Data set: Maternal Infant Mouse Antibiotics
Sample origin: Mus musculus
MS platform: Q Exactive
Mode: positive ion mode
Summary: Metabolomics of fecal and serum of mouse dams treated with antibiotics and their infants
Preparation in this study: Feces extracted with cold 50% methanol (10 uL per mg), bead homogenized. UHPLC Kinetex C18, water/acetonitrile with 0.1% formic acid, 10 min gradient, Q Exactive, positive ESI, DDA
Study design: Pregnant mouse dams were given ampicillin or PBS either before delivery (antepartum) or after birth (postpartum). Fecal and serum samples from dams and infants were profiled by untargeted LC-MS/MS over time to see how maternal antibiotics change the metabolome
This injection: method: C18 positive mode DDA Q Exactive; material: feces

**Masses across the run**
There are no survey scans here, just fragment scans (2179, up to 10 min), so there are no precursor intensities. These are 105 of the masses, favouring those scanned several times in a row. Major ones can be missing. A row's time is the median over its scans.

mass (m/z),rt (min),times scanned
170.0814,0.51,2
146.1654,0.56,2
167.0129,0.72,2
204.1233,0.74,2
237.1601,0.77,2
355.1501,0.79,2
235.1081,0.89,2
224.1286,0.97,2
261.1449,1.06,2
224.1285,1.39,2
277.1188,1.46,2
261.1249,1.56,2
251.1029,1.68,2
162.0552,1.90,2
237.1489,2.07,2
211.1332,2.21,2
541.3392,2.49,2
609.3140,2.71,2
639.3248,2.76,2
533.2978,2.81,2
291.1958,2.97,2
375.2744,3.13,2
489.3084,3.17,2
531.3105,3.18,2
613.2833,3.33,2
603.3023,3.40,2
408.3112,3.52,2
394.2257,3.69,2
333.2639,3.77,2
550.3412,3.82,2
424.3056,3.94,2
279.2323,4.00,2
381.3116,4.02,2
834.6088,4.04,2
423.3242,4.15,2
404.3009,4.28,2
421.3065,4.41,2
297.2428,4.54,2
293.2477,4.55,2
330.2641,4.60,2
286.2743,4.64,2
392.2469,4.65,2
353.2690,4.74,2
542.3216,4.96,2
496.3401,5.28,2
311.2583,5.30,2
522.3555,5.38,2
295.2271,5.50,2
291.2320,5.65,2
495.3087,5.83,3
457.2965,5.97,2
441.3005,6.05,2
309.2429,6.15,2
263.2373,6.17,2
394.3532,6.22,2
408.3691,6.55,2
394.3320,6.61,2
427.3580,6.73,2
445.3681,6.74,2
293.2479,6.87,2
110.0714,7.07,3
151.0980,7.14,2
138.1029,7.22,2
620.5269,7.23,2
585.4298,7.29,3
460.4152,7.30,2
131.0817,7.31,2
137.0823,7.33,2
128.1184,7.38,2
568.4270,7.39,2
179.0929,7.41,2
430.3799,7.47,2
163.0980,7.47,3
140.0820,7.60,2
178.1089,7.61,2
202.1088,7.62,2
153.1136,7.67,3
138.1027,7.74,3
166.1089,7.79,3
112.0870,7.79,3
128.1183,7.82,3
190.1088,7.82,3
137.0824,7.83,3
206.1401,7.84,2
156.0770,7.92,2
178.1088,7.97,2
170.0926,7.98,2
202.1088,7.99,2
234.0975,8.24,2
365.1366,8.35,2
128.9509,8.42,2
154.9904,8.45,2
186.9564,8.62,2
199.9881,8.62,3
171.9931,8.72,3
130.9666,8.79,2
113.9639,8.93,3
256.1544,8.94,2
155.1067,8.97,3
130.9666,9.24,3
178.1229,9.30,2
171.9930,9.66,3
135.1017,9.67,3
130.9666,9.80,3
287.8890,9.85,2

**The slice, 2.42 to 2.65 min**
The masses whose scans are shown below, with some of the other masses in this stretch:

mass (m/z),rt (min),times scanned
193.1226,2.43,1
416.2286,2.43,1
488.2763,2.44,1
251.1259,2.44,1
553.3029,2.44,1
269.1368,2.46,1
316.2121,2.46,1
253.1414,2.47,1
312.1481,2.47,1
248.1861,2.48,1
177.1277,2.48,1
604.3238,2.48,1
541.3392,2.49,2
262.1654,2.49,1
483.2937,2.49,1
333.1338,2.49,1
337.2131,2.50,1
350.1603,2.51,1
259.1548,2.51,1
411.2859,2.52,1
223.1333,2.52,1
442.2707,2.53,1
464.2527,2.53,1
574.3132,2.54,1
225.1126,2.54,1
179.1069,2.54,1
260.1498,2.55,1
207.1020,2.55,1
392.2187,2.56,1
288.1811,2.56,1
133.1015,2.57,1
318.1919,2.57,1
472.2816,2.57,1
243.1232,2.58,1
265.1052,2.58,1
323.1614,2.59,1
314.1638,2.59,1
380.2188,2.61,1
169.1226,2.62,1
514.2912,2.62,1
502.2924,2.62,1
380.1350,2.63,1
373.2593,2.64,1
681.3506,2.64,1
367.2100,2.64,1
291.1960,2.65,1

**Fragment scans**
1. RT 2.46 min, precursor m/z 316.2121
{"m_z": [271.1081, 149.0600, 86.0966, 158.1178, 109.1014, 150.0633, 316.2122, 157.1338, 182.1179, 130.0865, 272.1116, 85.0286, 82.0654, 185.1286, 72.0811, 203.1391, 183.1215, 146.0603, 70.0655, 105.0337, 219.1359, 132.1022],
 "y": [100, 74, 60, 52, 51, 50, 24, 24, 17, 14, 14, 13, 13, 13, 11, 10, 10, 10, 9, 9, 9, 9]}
The ion is C16H30NO5+. Class: Fatty Acyls.
Peak assignments: 316.2122 C16H30NO5+ precursor; 182.1179 C10H16NO2+ loss of C6H14O3; 158.1178 C8H16NO2+ loss of C8H14O3; 149.0600 C9H9O2+; 146.0603 C9H8NO+; 132.1022 C6H14NO2+ loss of C10H16O3; 130.0865 C6H12NO2+ loss of C10H18O3; 109.1014 C8H13+; 105.0337 C7H5O+; 86.0966 C5H12N+; 85.0286 C4H5O2+; 82.0654 C5H8N+; 72.0811 C4H10N+; 70.0655 C4H8N+

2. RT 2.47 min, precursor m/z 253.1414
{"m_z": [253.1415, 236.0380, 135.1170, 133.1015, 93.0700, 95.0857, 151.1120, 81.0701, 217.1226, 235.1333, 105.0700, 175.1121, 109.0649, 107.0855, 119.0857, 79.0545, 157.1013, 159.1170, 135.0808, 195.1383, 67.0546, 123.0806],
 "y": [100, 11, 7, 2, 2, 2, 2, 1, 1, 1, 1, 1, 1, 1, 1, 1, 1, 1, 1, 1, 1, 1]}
Ion formula probably C12H22NaO4+.
Peak assignments: 253.1415 C12H22NaO4+ precursor; 195.1383 C12H19O2+; 175.1121 C12H15O+; 159.1170 C12H15+; 157.1013 C12H13+; 151.1120 C10H15O+; 135.1170 C10H15+; 135.0808 C9H11O+; 133.1015 C10H13+; 123.0806 C8H11O+; 119.0857 C9H11+; 109.0649 C7H9O+; 107.0855 C8H11+; 105.0700 C8H9+; 95.0857 C7H11+ loss of C5H11NaO4; 93.0700 C7H9+; 81.0701 C6H9+ loss of C6H13NaO4; 79.0545 C6H7+; 67.0546 C5H7+ loss of C7H15NaO4
Chance of each structure for C12H22O4 [M+Na]+: Dodecanedioic acid, O=C(O)CCCCCCCCCCC(=O)O 0.11; none of these 0.89

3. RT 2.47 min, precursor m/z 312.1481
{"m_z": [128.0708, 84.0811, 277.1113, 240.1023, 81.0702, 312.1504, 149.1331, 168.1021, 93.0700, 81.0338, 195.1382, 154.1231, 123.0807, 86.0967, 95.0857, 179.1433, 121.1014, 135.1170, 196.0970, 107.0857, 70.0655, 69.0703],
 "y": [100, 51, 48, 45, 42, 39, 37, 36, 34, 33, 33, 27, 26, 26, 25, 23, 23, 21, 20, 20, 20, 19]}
Losses from the precursor: H2O + NH3 to 277.1113. By mass alone: 154.1231 C9H16NO+, 149.1331 C11H17+, 135.1170 C10H15+, 128.0708 C6H10NO2+, 123.0807 C8H11O+, 107.0857 C8H11+, 95.0857 C7H11+, 93.0700 C7H9+, 86.0967 C5H12N+, 84.0811 C5H10N+, 81.0702 C6H9+, 81.0338 C5H5O+, 70.0655 C4H8N+, 69.0703 C5H9+. Possible markers: 86.0967 (leucine or isoleucine immonium), 84.0811 (lysine or pipecolate immonium), 70.0655 (proline immonium). Candidate ion formulas, none certain: C12H26NO6S+, score 0.29. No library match.

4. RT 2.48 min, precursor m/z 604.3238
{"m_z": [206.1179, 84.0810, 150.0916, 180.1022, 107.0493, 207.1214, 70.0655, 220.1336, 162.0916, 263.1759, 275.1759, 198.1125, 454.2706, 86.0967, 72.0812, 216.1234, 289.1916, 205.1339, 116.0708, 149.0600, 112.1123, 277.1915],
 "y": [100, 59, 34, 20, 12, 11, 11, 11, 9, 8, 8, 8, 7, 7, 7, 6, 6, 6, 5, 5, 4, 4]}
By mass alone: 150.0916 C9H12NO+, 107.0493 C7H7O+, 86.0967 C5H12N+, 84.0810 C5H10N+, 72.0812 C4H10N+, 70.0655 C4H8N+. Possible markers: 84.0810 (lysine or pipecolate immonium). Candidate ion formulas, none certain: C31H46N3O9+, score 0.44. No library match.

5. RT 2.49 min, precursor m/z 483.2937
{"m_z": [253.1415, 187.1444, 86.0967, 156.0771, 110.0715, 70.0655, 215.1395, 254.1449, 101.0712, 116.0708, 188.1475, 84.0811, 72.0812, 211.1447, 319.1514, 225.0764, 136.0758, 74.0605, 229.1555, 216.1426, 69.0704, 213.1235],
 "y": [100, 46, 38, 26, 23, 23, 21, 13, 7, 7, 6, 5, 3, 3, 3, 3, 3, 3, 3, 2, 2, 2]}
By mass alone: 156.0771 C6H10N3O2+, 116.0708 C5H10NO2+, 110.0715 C5H8N3+, 101.0712 C4H9N2O+, 86.0967 C5H12N+, 84.0811 C5H10N+, 70.0655 C4H8N+. Possible markers: 110.0715 (histidine immonium), 86.0967 (leucine or isoleucine immonium), 70.0655 (proline immonium). Formula: undetermined. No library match.

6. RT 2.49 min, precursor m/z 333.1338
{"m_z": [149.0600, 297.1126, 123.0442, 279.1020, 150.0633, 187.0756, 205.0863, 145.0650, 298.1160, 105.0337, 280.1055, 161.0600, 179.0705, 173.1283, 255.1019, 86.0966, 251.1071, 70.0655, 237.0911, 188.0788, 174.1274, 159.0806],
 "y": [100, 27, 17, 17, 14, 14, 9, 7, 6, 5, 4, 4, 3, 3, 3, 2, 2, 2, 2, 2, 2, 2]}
Ion formula probably C18H21O6+.
Peak assignments: 297.1126 C18H17O4+ loss of 2 H2O; 279.1020 C18H15O3+ loss of 3 H2O; 205.0863 C12H13O3+ loss of C6H8O3; 187.0756 C12H11O2+ loss of C6H10O4; 149.0600 C9H9O2+ loss of C9H12O4; 145.0650 C10H9O+ loss of C8H12O5; 123.0442 C7H7O2+; 105.0337 C7H5O+

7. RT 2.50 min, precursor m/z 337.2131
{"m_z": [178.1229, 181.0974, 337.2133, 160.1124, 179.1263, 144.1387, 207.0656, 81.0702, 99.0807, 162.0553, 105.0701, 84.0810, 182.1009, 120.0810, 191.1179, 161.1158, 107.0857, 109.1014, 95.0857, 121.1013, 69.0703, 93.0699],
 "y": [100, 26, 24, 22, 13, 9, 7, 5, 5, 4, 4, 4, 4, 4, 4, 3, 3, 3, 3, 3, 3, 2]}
Ion C18H29N2O4+, likely [M+H]+ of C18H28N2O4; structure open.
Peak assignments: 337.2133 C18H29N2O4+ precursor; 207.0656 C11H11O4+ loss of C7H18N2; 181.0974 C9H13N2O2+ loss of C9H16O2; 178.1229 C11H16NO+ loss of C7H13NO3; 162.0553 C9H8NO2+ loss of C9H21NO2; 160.1124 C11H14N+ loss of C7H15NO4; 144.1387 C8H18NO+ loss of C10H11NO3; 105.0701 C8H9+; 99.0807 C6H11O+; 84.0810 C5H10N+; 81.0702 C6H9+

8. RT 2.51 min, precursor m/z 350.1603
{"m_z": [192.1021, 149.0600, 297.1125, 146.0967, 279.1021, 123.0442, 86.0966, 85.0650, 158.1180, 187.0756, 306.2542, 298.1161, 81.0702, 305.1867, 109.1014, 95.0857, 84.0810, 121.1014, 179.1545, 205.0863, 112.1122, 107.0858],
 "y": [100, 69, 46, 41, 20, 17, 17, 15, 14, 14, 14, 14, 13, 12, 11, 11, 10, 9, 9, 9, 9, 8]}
The ion is C18H24NO6+.
Peak assignments: 297.1125 C18H17O4+ loss of 2 H2O + NH3; 279.1021 C18H15O3+; 205.0863 C12H13O3+ loss of C6H11NO3; 192.1021 C11H14NO2+ loss of C7H10O4; 187.0756 C12H11O2+ loss of C6H13NO4; 158.1180 C8H16NO2+ loss of C10H8O4; 149.0600 C9H9O2+; 123.0442 C7H7O2+; 109.1014 C8H13+; 107.0858 C8H11+; 95.0857 C7H11+; 85.0650 C5H9O+; 81.0702 C6H9+

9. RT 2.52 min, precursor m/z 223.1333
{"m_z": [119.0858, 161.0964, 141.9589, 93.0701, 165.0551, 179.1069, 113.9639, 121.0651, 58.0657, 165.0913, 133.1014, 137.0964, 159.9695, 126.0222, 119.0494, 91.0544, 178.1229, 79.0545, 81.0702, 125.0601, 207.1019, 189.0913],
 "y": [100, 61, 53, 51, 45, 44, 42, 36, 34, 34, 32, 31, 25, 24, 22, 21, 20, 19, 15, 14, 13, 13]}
Ion C13H19O3+, likely [M+H]+ of C13H18O3; structure open.
Peak assignments: 207.1019 C12H15O3+ loss of CH4; 189.0913 C12H13O2+; 179.1069 C11H15O2+ loss of C2H4O; 165.0913 C10H13O2+ loss of C3H6O; 165.0551 C9H9O3+ loss of C4H10; 161.0964 C11H13O+ loss of C2H6O2; 137.0964 C9H13O+ loss of C4H6O2; 133.1014 C10H13+ loss of C3H6O3; 125.0601 C7H9O2+ loss of C6H10O; 121.0651 C8H9O+ loss of C5H10O2; 119.0858 C9H11+ loss of C4H8O3; 119.0494 C8H7O+ loss of C5H12O2; 93.0701 C7H9+ loss of C6H10O3; 91.0544 C7H7+ loss of C6H12O3; 81.0702 C6H9+ loss of C7H10O3; 79.0545 C6H7+ loss of C7H12O3

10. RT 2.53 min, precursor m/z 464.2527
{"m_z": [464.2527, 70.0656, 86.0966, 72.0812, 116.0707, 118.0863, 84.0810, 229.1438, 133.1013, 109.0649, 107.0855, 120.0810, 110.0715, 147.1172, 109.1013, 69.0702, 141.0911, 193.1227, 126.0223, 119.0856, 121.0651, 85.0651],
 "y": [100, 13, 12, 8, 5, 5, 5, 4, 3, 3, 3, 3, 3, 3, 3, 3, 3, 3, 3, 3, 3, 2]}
By mass alone: 147.1172 C11H15+, 141.0911 C8H13O2+, 133.1013 C10H13+, 121.0651 C8H9O+, 120.0810 C8H10N+, 119.0856 C9H11+, 118.0863 C5H12NO2+, 116.0707 C5H10NO2+, 110.0715 C5H8N3+, 109.1013 C8H13+, 109.0649 C7H9O+, 107.0855 C8H11+, 86.0966 C5H12N+, 85.0651 C5H9O+, 84.0810 C5H10N+, 72.0812 C4H10N+, 70.0656 C4H8N+, 69.0702 C5H9+. Possible markers: 120.0810 (phenylalanine immonium), 110.0715 (histidine immonium), 86.0966 (leucine or isoleucine immonium). Formula: undetermined. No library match.

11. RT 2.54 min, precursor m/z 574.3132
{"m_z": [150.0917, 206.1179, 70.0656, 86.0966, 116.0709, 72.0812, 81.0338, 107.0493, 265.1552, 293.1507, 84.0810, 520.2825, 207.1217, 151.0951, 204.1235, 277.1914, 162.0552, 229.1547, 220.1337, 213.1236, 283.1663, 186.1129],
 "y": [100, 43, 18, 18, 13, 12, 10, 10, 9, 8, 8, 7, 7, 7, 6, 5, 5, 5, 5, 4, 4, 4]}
By mass alone: 150.0917 C9H12NO+, 116.0709 C5H10NO2+, 107.0493 C7H7O+, 86.0966 C5H12N+, 84.0810 C5H10N+, 81.0338 C5H5O+, 72.0812 C4H10N+, 70.0656 C4H8N+. Possible markers: 86.0966 (leucine or isoleucine immonium), 70.0656 (proline immonium). Candidate ion formulas, none certain: C30H44N3O8+, score 0.46. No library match.

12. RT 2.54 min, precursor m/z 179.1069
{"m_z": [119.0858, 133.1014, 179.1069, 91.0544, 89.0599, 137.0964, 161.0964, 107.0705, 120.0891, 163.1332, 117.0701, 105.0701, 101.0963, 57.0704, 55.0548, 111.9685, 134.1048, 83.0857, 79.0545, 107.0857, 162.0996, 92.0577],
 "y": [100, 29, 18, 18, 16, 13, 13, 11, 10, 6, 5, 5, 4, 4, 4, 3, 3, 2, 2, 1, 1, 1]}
Ion C11H15O2+, likely [M+H]+ of C11H14O2; structure open.
Peak assignments: 179.1069 C11H15O2+ precursor; 161.0964 C11H13O+ loss of H2O; 137.0964 C9H13O+ loss of C2H2O; 133.1014 C10H13+ loss of CH2O2; 119.0858 C9H11+ loss of C2H4O2; 117.0701 C9H9+ loss of C2H6O2; 105.0701 C8H9+ loss of C3H6O2; 91.0544 C7H7+ loss of C4H8O2; 57.0704 C4H9+ loss of C7H6O2

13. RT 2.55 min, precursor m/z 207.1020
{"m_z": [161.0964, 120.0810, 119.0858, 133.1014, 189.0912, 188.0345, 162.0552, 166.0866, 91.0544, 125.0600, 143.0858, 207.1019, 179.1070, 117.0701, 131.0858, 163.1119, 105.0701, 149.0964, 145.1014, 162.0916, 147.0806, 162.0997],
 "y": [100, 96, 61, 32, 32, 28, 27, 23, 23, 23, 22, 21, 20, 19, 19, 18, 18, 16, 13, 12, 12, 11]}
Losses from the precursor: H2O to 189.0912, CH2O2 to 161.0964, CH2O2 + H2O to 143.0858, C2H2O3 to 133.1014. By mass alone: 163.1119 C11H15O+, 149.0964 C10H13O+, 145.1014 C11H13+, 143.0858 C11H11+, 133.1014 C10H13+, 131.0858 C10H11+, 125.0600 C7H9O2+, 119.0858 C9H11+, 117.0701 C9H9+, 105.0701 C8H9+, 91.0544 C7H7+. Possible markers: 91.0544 (benzyl or tropylium). Formula: undetermined. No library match.

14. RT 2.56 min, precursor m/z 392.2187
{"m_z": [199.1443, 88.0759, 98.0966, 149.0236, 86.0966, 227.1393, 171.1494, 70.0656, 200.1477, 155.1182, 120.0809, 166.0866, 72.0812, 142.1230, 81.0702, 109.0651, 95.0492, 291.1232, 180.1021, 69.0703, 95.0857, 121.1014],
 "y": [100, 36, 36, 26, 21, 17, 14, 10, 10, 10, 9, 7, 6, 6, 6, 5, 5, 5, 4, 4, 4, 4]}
Ion formula probably C20H30N3O5+.
Peak assignments: 291.1232 C16H19O5+ loss of C4H11N3; 227.1393 C11H19N2O3+ loss of C9H11NO2; 199.1443 C10H19N2O2+ loss of C10H11NO3; 180.1021 C10H14NO2+; 171.1494 C9H19N2O+; 166.0866 C9H12NO2+; 155.1182 C8H15N2O+; 149.0236 C8H5O3+; 142.1230 C8H16NO+; 120.0809 C8H10N+; 109.0651 C7H9O+; 98.0966 C6H12N+; 95.0857 C7H11+; 95.0492 C6H7O+; 88.0759 C4H10NO+; 86.0966 C5H12N+; 81.0702 C6H9+; 72.0812 C4H10N+; 70.0656 C4H8N+; 69.0703 C5H9+

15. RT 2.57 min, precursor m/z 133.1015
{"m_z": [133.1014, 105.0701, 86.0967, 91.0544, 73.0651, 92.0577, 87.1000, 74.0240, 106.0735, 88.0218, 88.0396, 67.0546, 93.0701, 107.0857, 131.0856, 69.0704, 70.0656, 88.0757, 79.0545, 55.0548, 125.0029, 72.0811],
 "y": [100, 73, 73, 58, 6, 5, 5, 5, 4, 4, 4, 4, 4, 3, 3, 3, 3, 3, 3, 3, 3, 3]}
Losses from the precursor: C2H4 to 105.0701, C3H6 to 91.0544. By mass alone: 105.0701 C8H9+, 91.0544 C7H7+, 67.0546 C5H7+. Possible markers: 91.0544 (benzyl or tropylium). Formula: undetermined. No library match.

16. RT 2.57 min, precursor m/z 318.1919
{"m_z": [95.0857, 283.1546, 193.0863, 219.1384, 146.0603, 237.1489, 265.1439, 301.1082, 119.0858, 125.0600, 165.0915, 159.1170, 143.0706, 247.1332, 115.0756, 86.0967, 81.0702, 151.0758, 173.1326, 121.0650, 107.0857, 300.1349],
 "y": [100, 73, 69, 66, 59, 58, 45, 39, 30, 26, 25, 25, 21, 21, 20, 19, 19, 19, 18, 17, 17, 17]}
Ion formula probably C15H28NO6+.
Peak assignments: 283.1546 C15H23O5+ loss of H2O + NH3; 265.1439 C15H21O4+ loss of 2 H2O + NH3; 247.1332 C15H19O3+; 237.1489 C14H21O3+; 219.1384 C14H19O2+; 173.1326 C13H17+; 165.0915 C10H13O2+; 159.1170 C12H15+; 151.0758 C9H11O2+; 143.0706 C7H11O3+ loss of C8H17NO3; 125.0600 C7H9O2+ loss of C8H19NO4; 121.0650 C8H9O+; 119.0858 C9H11+; 115.0756 C6H11O2+; 107.0857 C8H11+; 95.0857 C7H11+; 81.0702 C6H9+

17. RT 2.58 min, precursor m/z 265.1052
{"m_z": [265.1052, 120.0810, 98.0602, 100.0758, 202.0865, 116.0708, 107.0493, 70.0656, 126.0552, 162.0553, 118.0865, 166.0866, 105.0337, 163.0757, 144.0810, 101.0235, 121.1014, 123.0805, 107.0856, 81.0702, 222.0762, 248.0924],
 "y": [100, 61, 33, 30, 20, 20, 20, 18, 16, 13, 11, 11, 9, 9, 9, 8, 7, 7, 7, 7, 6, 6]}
By mass alone: 144.0810 C10H10N+, 126.0552 C6H8NO2+, 123.0805 C8H11O+, 120.0810 C8H10N+, 118.0865 C5H12NO2+, 116.0708 C5H10NO2+, 107.0856 C8H11+, 107.0493 C7H7O+, 101.0235 C4H5O3+, 100.0758 C5H10NO+, 98.0602 C5H8NO+, 81.0702 C6H9+, 70.0656 C4H8N+. Possible markers: 120.0810 (phenylalanine immonium), 70.0656 (proline immonium). Formula: undetermined. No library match.

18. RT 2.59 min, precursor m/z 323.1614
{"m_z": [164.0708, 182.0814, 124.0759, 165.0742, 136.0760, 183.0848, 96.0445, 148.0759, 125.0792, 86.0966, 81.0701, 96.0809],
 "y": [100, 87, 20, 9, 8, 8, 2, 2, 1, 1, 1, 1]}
Ion formula probably C16H23N2O5+.
Peak assignments: 182.0814 C9H12NO3+ loss of C7H11NO2; 164.0708 C9H10NO2+ loss of C7H13NO3; 136.0760 C8H10NO+ loss of C8H13NO4; 124.0759 C7H10NO+ loss of C9H13NO4

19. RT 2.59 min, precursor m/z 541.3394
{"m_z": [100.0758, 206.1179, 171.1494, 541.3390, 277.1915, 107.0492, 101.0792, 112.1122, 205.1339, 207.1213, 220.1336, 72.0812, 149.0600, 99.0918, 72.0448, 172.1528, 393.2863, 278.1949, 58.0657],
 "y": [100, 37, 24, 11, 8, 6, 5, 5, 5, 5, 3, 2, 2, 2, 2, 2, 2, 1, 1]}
Ion formula probably C30H45N4O5+. Class: Phenols.
Peak assignments: 541.3390 C30H45N4O5+ precursor; 277.1915 C16H25N2O2+; 206.1179 C12H16NO2+; 205.1339 C12H17N2O+; 171.1494 C9H19N2O+; 112.1122 C7H14N+; 107.0492 C7H7O+; 100.0758 C5H10NO+

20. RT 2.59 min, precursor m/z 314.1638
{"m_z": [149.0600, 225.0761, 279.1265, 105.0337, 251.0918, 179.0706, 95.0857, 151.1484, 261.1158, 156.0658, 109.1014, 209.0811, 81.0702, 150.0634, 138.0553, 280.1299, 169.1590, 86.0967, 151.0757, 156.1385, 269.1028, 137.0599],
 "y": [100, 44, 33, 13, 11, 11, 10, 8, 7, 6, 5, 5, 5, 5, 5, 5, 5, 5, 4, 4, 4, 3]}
Losses from the precursor: H2O + NH3 to 279.1265. By mass alone: 151.1484 C11H19+, 109.1014 C8H13+, 95.0857 C7H11+, 81.0702 C6H9+. Formula: undetermined. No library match.

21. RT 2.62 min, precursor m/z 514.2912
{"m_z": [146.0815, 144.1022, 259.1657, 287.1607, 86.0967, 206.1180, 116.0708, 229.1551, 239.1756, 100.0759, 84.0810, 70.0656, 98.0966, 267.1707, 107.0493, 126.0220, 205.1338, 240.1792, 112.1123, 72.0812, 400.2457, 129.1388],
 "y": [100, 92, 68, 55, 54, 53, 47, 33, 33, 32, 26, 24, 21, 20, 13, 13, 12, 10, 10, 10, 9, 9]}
By mass alone: 146.0815 C6H12NO3+, 144.1022 C7H14NO2+, 129.1388 C7H17N2+, 116.0708 C5H10NO2+, 112.1123 C7H14N+, 107.0493 C7H7O+, 100.0759 C5H10NO+, 98.0966 C6H12N+, 86.0967 C5H12N+, 84.0810 C5H10N+, 72.0812 C4H10N+, 70.0656 C4H8N+. Possible markers: 86.0967 (leucine or isoleucine immonium), 84.0810 (lysine or pipecolate immonium), 70.0656 (proline immonium). Candidate ion formulas, none certain: C28H40N3O6+, score 0.37. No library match.

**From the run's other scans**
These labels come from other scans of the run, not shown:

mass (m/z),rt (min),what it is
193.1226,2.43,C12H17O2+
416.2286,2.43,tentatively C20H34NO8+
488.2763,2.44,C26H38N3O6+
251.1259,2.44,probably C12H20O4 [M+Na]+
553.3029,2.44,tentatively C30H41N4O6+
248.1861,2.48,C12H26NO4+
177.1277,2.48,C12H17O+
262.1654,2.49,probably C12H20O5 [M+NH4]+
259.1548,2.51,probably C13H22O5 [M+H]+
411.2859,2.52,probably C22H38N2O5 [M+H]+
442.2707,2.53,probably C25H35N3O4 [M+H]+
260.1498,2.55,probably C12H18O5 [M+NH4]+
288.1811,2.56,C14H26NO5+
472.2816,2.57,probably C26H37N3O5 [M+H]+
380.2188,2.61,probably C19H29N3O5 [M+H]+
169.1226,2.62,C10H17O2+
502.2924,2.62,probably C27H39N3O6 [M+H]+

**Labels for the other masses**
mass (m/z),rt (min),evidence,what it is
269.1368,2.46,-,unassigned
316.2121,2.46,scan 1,C16H30NO5+
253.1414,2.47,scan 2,tentatively C12H22NaO4+
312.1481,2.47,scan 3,unassigned
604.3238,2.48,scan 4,unassigned
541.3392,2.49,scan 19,tentatively C30H45N4O5+
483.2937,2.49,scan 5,unassigned
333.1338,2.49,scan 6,tentatively C18H21O6+
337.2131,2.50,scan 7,probably C18H28N2O4 [M+H]+
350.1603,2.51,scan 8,C18H24NO6+
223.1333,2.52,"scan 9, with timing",probably [M+H-2H2O]+ of the molecule that gives 259.1548 (C13H22O5)
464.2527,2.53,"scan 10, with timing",probably [M+Na]+ of the molecule that gives 442.2707 (C25H35N3O4)
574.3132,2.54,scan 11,unassigned
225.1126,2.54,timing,probably [M+H-H2O]+ of the molecule that gives 260.1498 (C12H18O5)
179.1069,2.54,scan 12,probably C11H14O2 [M+H]+
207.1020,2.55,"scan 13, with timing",probably [M+H-2H2O]+ of the molecule that gives 260.1498 (C12H18O5)
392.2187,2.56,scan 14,tentatively C20H30N3O5+
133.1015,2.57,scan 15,unassigned
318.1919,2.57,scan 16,tentatively C15H28NO6+
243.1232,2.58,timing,probably [M+H]+ of the molecule that gives 260.1498 (C12H18O5)
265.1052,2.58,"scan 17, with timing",probably [M+Na]+ of the molecule that gives 260.1498 (C12H18O5)
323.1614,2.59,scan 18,tentatively C16H23N2O5+
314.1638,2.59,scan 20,unassigned
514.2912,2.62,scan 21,unassigned
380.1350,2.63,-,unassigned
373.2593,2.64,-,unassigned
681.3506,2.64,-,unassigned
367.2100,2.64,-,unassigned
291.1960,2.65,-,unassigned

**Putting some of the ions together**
- At 2.51 min, 2 masses probably come from one molecule, C13H22O5: 259.1548 [M+H]+ and 223.1333 [M+H-2H2O]+.
- At 2.53 min, 2 masses probably come from one molecule, C25H35N3O4: 442.2707 [M+H]+ and 464.2527 [M+Na]+.
- At 2.55 min, 5 masses probably come from one molecule, C12H18O5: 260.1498 [M+NH4]+, 243.1232 [M+H]+, 265.1052 [M+Na]+, 225.1126 [M+H-H2O]+ and 207.1020 [M+H-2H2O]+.